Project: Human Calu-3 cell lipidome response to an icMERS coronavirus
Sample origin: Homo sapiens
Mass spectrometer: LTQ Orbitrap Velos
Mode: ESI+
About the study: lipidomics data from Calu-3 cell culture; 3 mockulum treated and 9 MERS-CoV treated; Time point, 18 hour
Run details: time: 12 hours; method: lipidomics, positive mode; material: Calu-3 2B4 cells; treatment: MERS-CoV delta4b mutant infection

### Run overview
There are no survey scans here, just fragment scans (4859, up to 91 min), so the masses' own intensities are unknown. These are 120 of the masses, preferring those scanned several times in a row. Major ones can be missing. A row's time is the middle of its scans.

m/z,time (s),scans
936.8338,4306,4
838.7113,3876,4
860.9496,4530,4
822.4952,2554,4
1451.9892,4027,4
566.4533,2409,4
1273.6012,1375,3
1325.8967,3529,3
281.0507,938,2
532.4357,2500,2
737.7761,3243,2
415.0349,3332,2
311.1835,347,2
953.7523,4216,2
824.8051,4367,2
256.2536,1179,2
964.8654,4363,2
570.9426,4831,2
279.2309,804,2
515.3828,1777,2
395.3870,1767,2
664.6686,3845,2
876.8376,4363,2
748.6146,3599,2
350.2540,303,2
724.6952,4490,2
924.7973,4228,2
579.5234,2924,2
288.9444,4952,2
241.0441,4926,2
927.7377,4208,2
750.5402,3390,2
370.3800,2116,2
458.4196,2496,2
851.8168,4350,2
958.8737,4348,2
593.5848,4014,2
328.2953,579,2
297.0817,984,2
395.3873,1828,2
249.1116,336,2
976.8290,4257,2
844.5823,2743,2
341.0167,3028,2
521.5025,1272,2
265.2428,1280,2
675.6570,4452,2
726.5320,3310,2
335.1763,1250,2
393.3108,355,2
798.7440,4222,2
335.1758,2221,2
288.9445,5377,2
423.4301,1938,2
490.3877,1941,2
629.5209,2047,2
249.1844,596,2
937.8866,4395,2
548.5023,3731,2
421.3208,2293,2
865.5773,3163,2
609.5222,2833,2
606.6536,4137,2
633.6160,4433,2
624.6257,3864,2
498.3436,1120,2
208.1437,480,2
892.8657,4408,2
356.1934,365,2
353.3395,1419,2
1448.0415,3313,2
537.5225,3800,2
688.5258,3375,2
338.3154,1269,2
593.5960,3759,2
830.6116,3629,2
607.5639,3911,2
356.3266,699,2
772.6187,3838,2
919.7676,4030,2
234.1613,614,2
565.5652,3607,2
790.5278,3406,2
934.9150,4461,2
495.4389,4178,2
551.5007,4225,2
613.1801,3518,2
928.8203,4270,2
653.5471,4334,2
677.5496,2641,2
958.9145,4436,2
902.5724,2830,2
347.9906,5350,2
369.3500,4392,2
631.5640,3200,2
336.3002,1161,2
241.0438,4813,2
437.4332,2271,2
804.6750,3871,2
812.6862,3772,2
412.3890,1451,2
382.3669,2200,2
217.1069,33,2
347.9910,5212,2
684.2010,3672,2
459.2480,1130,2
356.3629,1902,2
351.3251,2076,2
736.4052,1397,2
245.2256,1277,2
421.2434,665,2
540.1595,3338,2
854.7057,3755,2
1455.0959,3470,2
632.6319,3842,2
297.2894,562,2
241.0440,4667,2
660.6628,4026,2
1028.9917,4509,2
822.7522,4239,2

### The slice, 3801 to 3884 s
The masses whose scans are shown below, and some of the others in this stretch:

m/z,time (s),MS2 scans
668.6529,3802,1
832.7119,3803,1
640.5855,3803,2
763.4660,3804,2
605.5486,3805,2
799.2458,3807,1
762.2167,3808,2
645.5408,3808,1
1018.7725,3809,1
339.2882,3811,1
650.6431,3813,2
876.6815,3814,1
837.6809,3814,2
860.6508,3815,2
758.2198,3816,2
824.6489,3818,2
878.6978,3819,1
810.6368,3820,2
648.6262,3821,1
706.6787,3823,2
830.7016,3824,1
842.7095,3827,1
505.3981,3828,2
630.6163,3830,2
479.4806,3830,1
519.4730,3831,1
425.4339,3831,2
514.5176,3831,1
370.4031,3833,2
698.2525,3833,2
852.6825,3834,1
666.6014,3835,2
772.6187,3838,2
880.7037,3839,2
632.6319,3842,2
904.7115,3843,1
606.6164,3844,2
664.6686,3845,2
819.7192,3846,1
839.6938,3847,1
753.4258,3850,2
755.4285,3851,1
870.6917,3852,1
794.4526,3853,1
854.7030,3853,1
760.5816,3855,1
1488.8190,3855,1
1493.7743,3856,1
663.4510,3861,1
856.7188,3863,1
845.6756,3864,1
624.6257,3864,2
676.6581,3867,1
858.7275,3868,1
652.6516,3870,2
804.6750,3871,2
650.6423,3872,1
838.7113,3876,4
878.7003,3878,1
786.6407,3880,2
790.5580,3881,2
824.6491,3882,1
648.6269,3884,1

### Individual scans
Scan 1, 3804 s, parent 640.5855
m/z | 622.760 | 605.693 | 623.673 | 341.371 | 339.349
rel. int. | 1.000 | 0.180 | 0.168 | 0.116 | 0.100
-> Ion formula probably C39H78NO5+. Much of the strong signal is not assigned to this ion.

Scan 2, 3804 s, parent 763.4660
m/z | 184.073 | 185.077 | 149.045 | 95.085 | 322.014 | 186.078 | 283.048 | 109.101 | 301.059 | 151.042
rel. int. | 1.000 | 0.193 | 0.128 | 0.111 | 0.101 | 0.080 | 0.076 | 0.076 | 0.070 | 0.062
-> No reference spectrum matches. No confident formula. Low-mass fragments fit 109.101 C8H13+, 95.085 C7H11+.

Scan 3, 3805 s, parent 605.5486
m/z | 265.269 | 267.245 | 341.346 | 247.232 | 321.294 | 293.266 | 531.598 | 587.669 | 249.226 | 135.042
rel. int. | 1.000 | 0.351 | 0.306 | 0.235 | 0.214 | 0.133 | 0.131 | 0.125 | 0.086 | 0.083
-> Ion formula probably C39H73O4+. This scan alone may not settle the call.

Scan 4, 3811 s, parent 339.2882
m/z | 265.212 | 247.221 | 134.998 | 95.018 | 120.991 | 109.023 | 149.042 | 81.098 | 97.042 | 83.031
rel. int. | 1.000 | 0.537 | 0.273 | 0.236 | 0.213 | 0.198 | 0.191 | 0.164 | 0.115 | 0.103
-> Ion formula probably C21H39O3+. This scan alone may not settle the call. Much of the strong signal is not assigned to this ion.

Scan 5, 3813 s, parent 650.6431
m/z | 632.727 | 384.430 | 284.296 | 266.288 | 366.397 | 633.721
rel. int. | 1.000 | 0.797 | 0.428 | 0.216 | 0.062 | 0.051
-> Ion formula probably C42H84NO3+.

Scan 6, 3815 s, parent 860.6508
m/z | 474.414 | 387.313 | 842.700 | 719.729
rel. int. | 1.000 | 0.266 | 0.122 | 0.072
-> Composition C51H91NO7P+; not identified further. This scan alone may not settle the call.

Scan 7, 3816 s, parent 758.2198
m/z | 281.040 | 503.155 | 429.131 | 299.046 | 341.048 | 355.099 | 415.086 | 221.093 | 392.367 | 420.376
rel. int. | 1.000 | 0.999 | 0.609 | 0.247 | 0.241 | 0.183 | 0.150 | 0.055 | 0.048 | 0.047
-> Likely siloxane background ion. This scan alone may not settle the call.

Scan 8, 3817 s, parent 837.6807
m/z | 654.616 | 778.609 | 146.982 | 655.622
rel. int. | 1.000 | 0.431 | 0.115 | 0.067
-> Fragment formulas: 778.609 C44H86NNaO6P+, 146.982 C2H5NaO4P+. Likely the lipid SM 42:1;O2 (C47H95N2O6P, [M+Na]+).

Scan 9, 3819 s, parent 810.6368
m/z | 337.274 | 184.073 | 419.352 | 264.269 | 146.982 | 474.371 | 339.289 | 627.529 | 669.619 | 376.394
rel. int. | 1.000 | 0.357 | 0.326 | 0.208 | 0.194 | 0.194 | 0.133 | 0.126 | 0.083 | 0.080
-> Peaks explained: 474.371 C26H53NO4P+, 419.352 C27H47O3+, 339.289 C21H39O3+, 337.274 C21H37O3+, 264.269 C18H34N+, 184.073 C5H15NO4P+. Ion formula probably C47H89NO7P+.

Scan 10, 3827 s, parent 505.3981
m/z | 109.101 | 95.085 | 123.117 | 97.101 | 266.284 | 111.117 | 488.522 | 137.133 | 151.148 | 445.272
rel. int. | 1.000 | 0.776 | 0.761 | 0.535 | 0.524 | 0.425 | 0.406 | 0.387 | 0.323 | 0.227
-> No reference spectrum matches. Formula candidates: C30H53N2O4+ 0.59. Top candidate: [M+H]+ of C30H52N2O4. If C30H53N2O4+: assigned product ions: 123.117 C9H15+, 109.101 C8H13+, 97.101 C7H13+, 95.085 C7H11+.

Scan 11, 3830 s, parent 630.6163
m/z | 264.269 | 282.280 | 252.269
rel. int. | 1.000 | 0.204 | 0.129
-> Assigned product ions: 282.280 C18H36NO+, 264.269 C18H34N+, 252.269 C17H34N+. Tentatively the lipid Cer 42:2;O2 (C42H81NO3, [M+H-H2O]+).

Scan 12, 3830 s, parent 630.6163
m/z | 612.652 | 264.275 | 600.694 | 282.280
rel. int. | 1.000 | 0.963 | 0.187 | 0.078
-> Ion formula probably C42H80NO2+. This scan alone may not settle the call. Much of the strong signal is not assigned to this ion.

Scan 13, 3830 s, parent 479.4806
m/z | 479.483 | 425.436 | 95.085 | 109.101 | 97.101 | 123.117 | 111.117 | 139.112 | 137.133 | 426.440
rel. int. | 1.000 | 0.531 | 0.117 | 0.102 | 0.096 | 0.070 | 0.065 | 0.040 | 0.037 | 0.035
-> Peaks explained: 425.436 C28H57O2+, 123.117 C9H15+, 111.117 C8H15+, 109.101 C8H13+, 97.101 C7H13+, 95.085 C7H11+. Ion formula probably C32H63O2+.

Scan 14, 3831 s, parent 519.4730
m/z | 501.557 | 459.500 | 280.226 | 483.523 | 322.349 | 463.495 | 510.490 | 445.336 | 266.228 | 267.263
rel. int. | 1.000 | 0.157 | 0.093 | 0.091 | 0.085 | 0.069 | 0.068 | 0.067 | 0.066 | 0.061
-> Ion formula probably C32H64NaO3+. Another ion of the same compound would help confirm this.

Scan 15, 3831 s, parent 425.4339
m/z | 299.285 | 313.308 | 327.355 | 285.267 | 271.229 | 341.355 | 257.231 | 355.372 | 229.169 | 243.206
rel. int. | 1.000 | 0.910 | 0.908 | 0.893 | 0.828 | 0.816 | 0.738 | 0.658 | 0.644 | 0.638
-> Ion formula probably C28H57O2+. Much of the strong signal is not assigned to this ion.

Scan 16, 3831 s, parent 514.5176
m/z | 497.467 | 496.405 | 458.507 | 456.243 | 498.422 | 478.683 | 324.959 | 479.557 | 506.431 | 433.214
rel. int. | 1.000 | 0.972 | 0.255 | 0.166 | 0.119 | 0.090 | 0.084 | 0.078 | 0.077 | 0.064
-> Ion formula probably C32H68NO3+. This scan alone may not settle the call.

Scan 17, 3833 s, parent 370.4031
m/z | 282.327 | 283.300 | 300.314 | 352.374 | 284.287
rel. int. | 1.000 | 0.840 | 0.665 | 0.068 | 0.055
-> Composition C24H52NO+; not identified further. This scan alone may not settle the call.

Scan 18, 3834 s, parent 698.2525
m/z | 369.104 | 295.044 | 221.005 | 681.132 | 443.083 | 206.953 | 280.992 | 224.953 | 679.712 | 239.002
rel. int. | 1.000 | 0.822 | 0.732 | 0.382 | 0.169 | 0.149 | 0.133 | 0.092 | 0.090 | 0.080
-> Likely siloxane background ion. This scan alone may not settle the call.

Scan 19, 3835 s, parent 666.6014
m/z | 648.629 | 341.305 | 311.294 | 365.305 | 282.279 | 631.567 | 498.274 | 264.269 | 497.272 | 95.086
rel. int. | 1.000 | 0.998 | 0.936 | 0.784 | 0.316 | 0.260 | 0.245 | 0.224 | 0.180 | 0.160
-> Peaks explained: 341.305 C21H41O3+, 311.294 C20H39O2+. Composition C41H80NO5+; not identified further. Likely class: Glycerolipids.

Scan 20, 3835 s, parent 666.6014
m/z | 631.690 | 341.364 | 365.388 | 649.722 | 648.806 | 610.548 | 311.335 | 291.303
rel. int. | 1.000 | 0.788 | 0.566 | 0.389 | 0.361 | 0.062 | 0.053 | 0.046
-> Composition C41H80NO5+; not identified further. This scan alone may not settle the call. Much of the strong signal is not assigned to this ion.

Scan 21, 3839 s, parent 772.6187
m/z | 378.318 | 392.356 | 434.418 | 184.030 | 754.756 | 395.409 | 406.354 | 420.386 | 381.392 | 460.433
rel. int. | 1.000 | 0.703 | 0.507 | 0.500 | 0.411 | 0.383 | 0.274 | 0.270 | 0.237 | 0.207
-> Composition C44H87NO7P+; not identified further. This scan alone may not settle the call.

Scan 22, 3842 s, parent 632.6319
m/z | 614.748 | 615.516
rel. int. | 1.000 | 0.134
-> Composition C42H82NO2+; not identified further. This scan alone may not settle the call. Much of the strong signal is not assigned to this ion.

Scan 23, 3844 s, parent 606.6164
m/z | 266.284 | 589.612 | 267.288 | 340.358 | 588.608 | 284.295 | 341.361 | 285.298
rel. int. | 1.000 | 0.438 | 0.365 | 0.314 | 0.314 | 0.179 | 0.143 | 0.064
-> Peaks explained: 588.608 C40H78NO+, 340.358 C22H46NO+, 266.284 C18H36N+. Likely formula C40H79NO2 ([M+H]+, ion C40H80NO2+).

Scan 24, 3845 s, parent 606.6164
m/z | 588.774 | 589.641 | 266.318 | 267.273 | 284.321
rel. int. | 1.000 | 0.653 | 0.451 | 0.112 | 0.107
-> Ion formula probably C40H80NO2+. Much of the strong signal is not assigned to this ion.

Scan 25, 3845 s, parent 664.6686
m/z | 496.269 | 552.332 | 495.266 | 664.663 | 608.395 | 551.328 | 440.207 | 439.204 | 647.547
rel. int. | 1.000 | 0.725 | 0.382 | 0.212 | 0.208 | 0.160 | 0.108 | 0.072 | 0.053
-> Likely inorganic or metal-containing ion. This scan alone may not settle the call.

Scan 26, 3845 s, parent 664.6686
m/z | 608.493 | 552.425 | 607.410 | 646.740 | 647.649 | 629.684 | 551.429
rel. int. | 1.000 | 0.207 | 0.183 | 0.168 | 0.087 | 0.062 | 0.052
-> Likely inorganic or metal-containing ion. This scan alone may not settle the call.

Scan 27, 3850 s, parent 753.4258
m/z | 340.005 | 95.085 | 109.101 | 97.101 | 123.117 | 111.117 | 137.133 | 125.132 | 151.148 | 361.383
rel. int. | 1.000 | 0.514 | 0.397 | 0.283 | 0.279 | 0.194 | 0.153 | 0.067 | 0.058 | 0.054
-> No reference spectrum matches. No confident formula. Low-mass fragments fit 123.117 C9H15+, 111.117 C8H15+, 109.101 C8H13+, 97.101 C7H13+, 95.085 C7H11+.

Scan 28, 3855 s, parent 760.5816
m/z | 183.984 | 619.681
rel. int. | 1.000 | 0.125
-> Ion formula probably C42H83NO8P+. This scan alone may not settle the call. Much of the strong signal is not assigned to this ion.

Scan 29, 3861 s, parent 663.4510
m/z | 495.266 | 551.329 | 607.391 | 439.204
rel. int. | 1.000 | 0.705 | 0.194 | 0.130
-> Peaks explained: 607.391 C38H56O4P+, 551.329 C34H48O4P+, 495.266 C30H40O4P+, 439.204 C26H32O4P+. Likely Tris(2,4-di-tert-butylphenyl)phosphate, CC(C)(C)c1ccc(OP(=O)(Oc2ccc(C(C)(C)C)cc2C(C)(C)C)Oc2ccc(C(C)(C)C)cc2C(C)(C)C)c(C(C)(C)C)c1 or a close isomer (C42H63O4P, [M+H]+). Likely class: Organic phosphoric acids and derivatives.
Ranked candidates for C42H63O4P [M+H]+: Tris(2,4-di-tert-butylphenyl)phosphate, CC(C)(C)c1ccc(OP(=O)(Oc2ccc(C(C)(C)C)cc2C(C)(C)C)Oc2ccc(C(C)(C)C)cc2C(C)(C)C)c(C(C)(C)C)c1 (0.40); tris(3,5-ditert-butylphenyl) phosphate, CC(C)(C)c1cc(OP(=O)(Oc2cc(C(C)(C)C)cc(C(C)(C)C)c2)Oc2cc(C(C)(C)C)cc(C(C)(C)C)c2)cc(C(C)(C)C)c1 (0.04); not listed (0.56)

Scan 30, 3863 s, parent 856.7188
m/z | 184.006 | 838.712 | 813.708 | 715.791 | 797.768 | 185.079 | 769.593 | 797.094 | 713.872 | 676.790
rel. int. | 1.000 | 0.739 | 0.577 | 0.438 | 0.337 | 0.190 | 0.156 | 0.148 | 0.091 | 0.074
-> Ion formula probably C50H98NO9+. This scan alone may not settle the call.

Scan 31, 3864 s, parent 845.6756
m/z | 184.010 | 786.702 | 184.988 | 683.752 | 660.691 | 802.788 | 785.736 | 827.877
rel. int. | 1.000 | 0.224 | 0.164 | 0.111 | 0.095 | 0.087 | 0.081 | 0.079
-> Ion formula probably C48H95NO8P+. What was isolated is the M+1 isotope of that ion.

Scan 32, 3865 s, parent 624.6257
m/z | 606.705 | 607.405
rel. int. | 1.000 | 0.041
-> Composition C40H82NO3+; not identified further. This scan alone may not settle the call. Much of the strong signal is not assigned to this ion.

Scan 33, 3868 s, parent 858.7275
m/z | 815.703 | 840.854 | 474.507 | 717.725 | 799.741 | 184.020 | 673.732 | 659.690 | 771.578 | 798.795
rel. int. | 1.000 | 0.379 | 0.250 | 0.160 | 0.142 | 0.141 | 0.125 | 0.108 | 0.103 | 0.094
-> Ion formula probably C50H98NO9+. What was isolated is the M+2 isotope of that ion.

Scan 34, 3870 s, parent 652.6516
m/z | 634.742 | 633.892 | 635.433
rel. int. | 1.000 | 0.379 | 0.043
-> Ion formula probably C42H84NO3+. What was isolated is the M+2 isotope of that ion.

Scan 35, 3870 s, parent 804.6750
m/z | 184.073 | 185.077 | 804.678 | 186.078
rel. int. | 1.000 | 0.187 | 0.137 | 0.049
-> Ion formula probably C46H93NO7P+. What was isolated is the M+2 isotope of that ion.

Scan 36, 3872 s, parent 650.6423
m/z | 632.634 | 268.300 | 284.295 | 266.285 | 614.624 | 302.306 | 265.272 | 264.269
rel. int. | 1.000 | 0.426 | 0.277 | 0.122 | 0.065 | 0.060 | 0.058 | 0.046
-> Assigned ions: 632.634 C42H82NO2+, 268.300 C18H38N+. Tentatively the lipid Cer 42:1;O2 (C42H83NO3, [M+H]+).

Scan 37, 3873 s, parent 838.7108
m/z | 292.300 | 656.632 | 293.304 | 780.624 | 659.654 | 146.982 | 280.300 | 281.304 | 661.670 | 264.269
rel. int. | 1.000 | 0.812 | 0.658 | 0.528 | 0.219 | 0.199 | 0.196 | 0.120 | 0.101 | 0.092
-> Assigned ions: 292.300 C20H38N+, 280.300 C19H38N+, 264.269 C18H34N+. Tentatively the lipid HexCer 44:2;O2 (C50H95NO8, [M+H]+).

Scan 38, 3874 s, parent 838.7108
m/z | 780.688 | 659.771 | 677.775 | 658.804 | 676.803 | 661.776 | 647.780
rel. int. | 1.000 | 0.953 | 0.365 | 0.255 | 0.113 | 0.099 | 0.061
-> Composition C50H96NO8+; not identified further. This scan alone may not settle the call. Much of the strong signal is not assigned to this ion.

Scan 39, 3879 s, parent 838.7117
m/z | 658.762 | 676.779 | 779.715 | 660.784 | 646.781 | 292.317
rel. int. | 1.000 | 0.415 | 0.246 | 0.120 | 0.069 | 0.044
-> Composition C50H96NO8+; not identified further. This scan alone may not settle the call. Much of the strong signal is not assigned to this ion.

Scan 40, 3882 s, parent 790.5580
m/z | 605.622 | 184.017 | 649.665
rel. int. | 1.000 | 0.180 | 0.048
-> Composition C42H81NO10P+; not identified further. Likely class: Glycerophospholipids. This scan alone may not settle the call.

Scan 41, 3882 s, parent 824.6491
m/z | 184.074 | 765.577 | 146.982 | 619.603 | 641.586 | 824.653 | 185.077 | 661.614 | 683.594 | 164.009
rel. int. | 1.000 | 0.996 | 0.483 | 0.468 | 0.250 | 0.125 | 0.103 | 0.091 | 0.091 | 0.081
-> Assigned ions: 765.577 C43H83NaO7P+, 164.009 C2H8NNaO4P+, 146.982 C2H5NaO4P+. Ion formula probably C46H92NNaO7P+. Likely class: Glycerophospholipids.

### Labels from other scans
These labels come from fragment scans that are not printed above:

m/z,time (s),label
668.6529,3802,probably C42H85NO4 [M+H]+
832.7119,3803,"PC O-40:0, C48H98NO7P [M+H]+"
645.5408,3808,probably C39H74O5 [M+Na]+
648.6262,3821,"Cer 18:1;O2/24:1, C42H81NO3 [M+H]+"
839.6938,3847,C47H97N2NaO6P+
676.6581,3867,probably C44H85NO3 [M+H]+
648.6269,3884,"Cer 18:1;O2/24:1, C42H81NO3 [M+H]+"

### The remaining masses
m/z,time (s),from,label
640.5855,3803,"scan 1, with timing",probably [M+NH4]+ of the molecule that gives 645.5408 (C39H74O5)
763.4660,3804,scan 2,unknown
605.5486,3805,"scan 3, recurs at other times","tentatively C39H73O4+ (perhaps background, or a peak's tail)"
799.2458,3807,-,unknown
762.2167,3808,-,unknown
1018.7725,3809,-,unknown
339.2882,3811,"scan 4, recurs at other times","tentatively C21H39O3+ (the spectrum may be mixed) (perhaps background, or a peak's tail)"
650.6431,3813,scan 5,tentatively C42H84NO3+
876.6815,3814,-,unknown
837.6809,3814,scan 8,"likely SM 42:1;O2, C47H95N2O6P [M+Na]+"
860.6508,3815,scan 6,probably C51H91NO7P+
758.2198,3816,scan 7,probably a siloxane background ion
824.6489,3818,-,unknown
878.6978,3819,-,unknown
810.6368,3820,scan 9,tentatively C47H89NO7P+
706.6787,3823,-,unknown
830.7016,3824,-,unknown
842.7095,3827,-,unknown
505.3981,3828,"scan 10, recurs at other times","unknown (perhaps background, or a peak's tail)"
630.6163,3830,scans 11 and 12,"tentatively Cer 42:2;O2, C42H81NO3 [M+H-H2O]+"
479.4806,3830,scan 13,tentatively C32H63O2+
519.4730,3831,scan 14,tentatively C32H64NaO3+
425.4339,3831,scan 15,tentatively C28H57O2+ (the spectrum may be mixed)
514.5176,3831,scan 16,tentatively C32H68NO3+
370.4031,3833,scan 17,probably C24H52NO+
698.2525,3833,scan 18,probably a siloxane background ion
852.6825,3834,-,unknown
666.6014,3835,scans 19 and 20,C41H80NO5+
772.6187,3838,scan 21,probably C44H87NO7P+
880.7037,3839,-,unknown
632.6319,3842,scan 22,probably C42H82NO2+ (the spectrum may be mixed)
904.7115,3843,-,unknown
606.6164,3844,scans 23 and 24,probably C40H79NO2 [M+H]+
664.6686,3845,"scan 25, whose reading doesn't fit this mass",unknown
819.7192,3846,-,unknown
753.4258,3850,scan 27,unknown
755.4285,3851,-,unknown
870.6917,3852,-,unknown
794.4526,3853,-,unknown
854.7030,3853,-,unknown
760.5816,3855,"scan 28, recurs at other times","tentatively C42H83NO8P+ (the spectrum may be mixed) (perhaps background, or a peak's tail)"
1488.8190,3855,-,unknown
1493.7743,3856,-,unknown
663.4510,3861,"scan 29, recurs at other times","likely Tris(2,4-di-tert-butylphenyl)phosphate or an isomer, C42H63O4P [M+H]+, usually a lab contaminant (perhaps background, or a peak's tail)"
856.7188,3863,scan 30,tentatively C50H98NO9+
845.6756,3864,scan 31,perhaps an isotope peak of C48H95NO8P+
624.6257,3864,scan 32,probably C40H82NO3+ (the spectrum may be mixed)
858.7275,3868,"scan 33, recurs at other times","perhaps an isotope peak of C50H98NO9+ (perhaps background, or a peak's tail)"
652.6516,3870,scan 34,perhaps an isotope peak of C42H84NO3+
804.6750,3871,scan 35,perhaps an isotope peak of C46H93NO7P+
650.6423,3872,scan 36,"tentatively Cer 42:1;O2, C42H83NO3 [M+H]+"
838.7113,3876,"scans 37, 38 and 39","tentatively HexCer 44:2;O2, C50H95NO8 [M+H]+"
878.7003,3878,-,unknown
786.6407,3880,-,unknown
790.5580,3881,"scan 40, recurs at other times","probably C42H81NO10P+ (perhaps background, or a peak's tail)"
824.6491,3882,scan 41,tentatively C46H92NNaO7P+

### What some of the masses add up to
- At 3808 s, 2 masses probably come from one molecule, C39H74O5: 645.5408 [M+Na]+ and 640.5855 [M+NH4]+.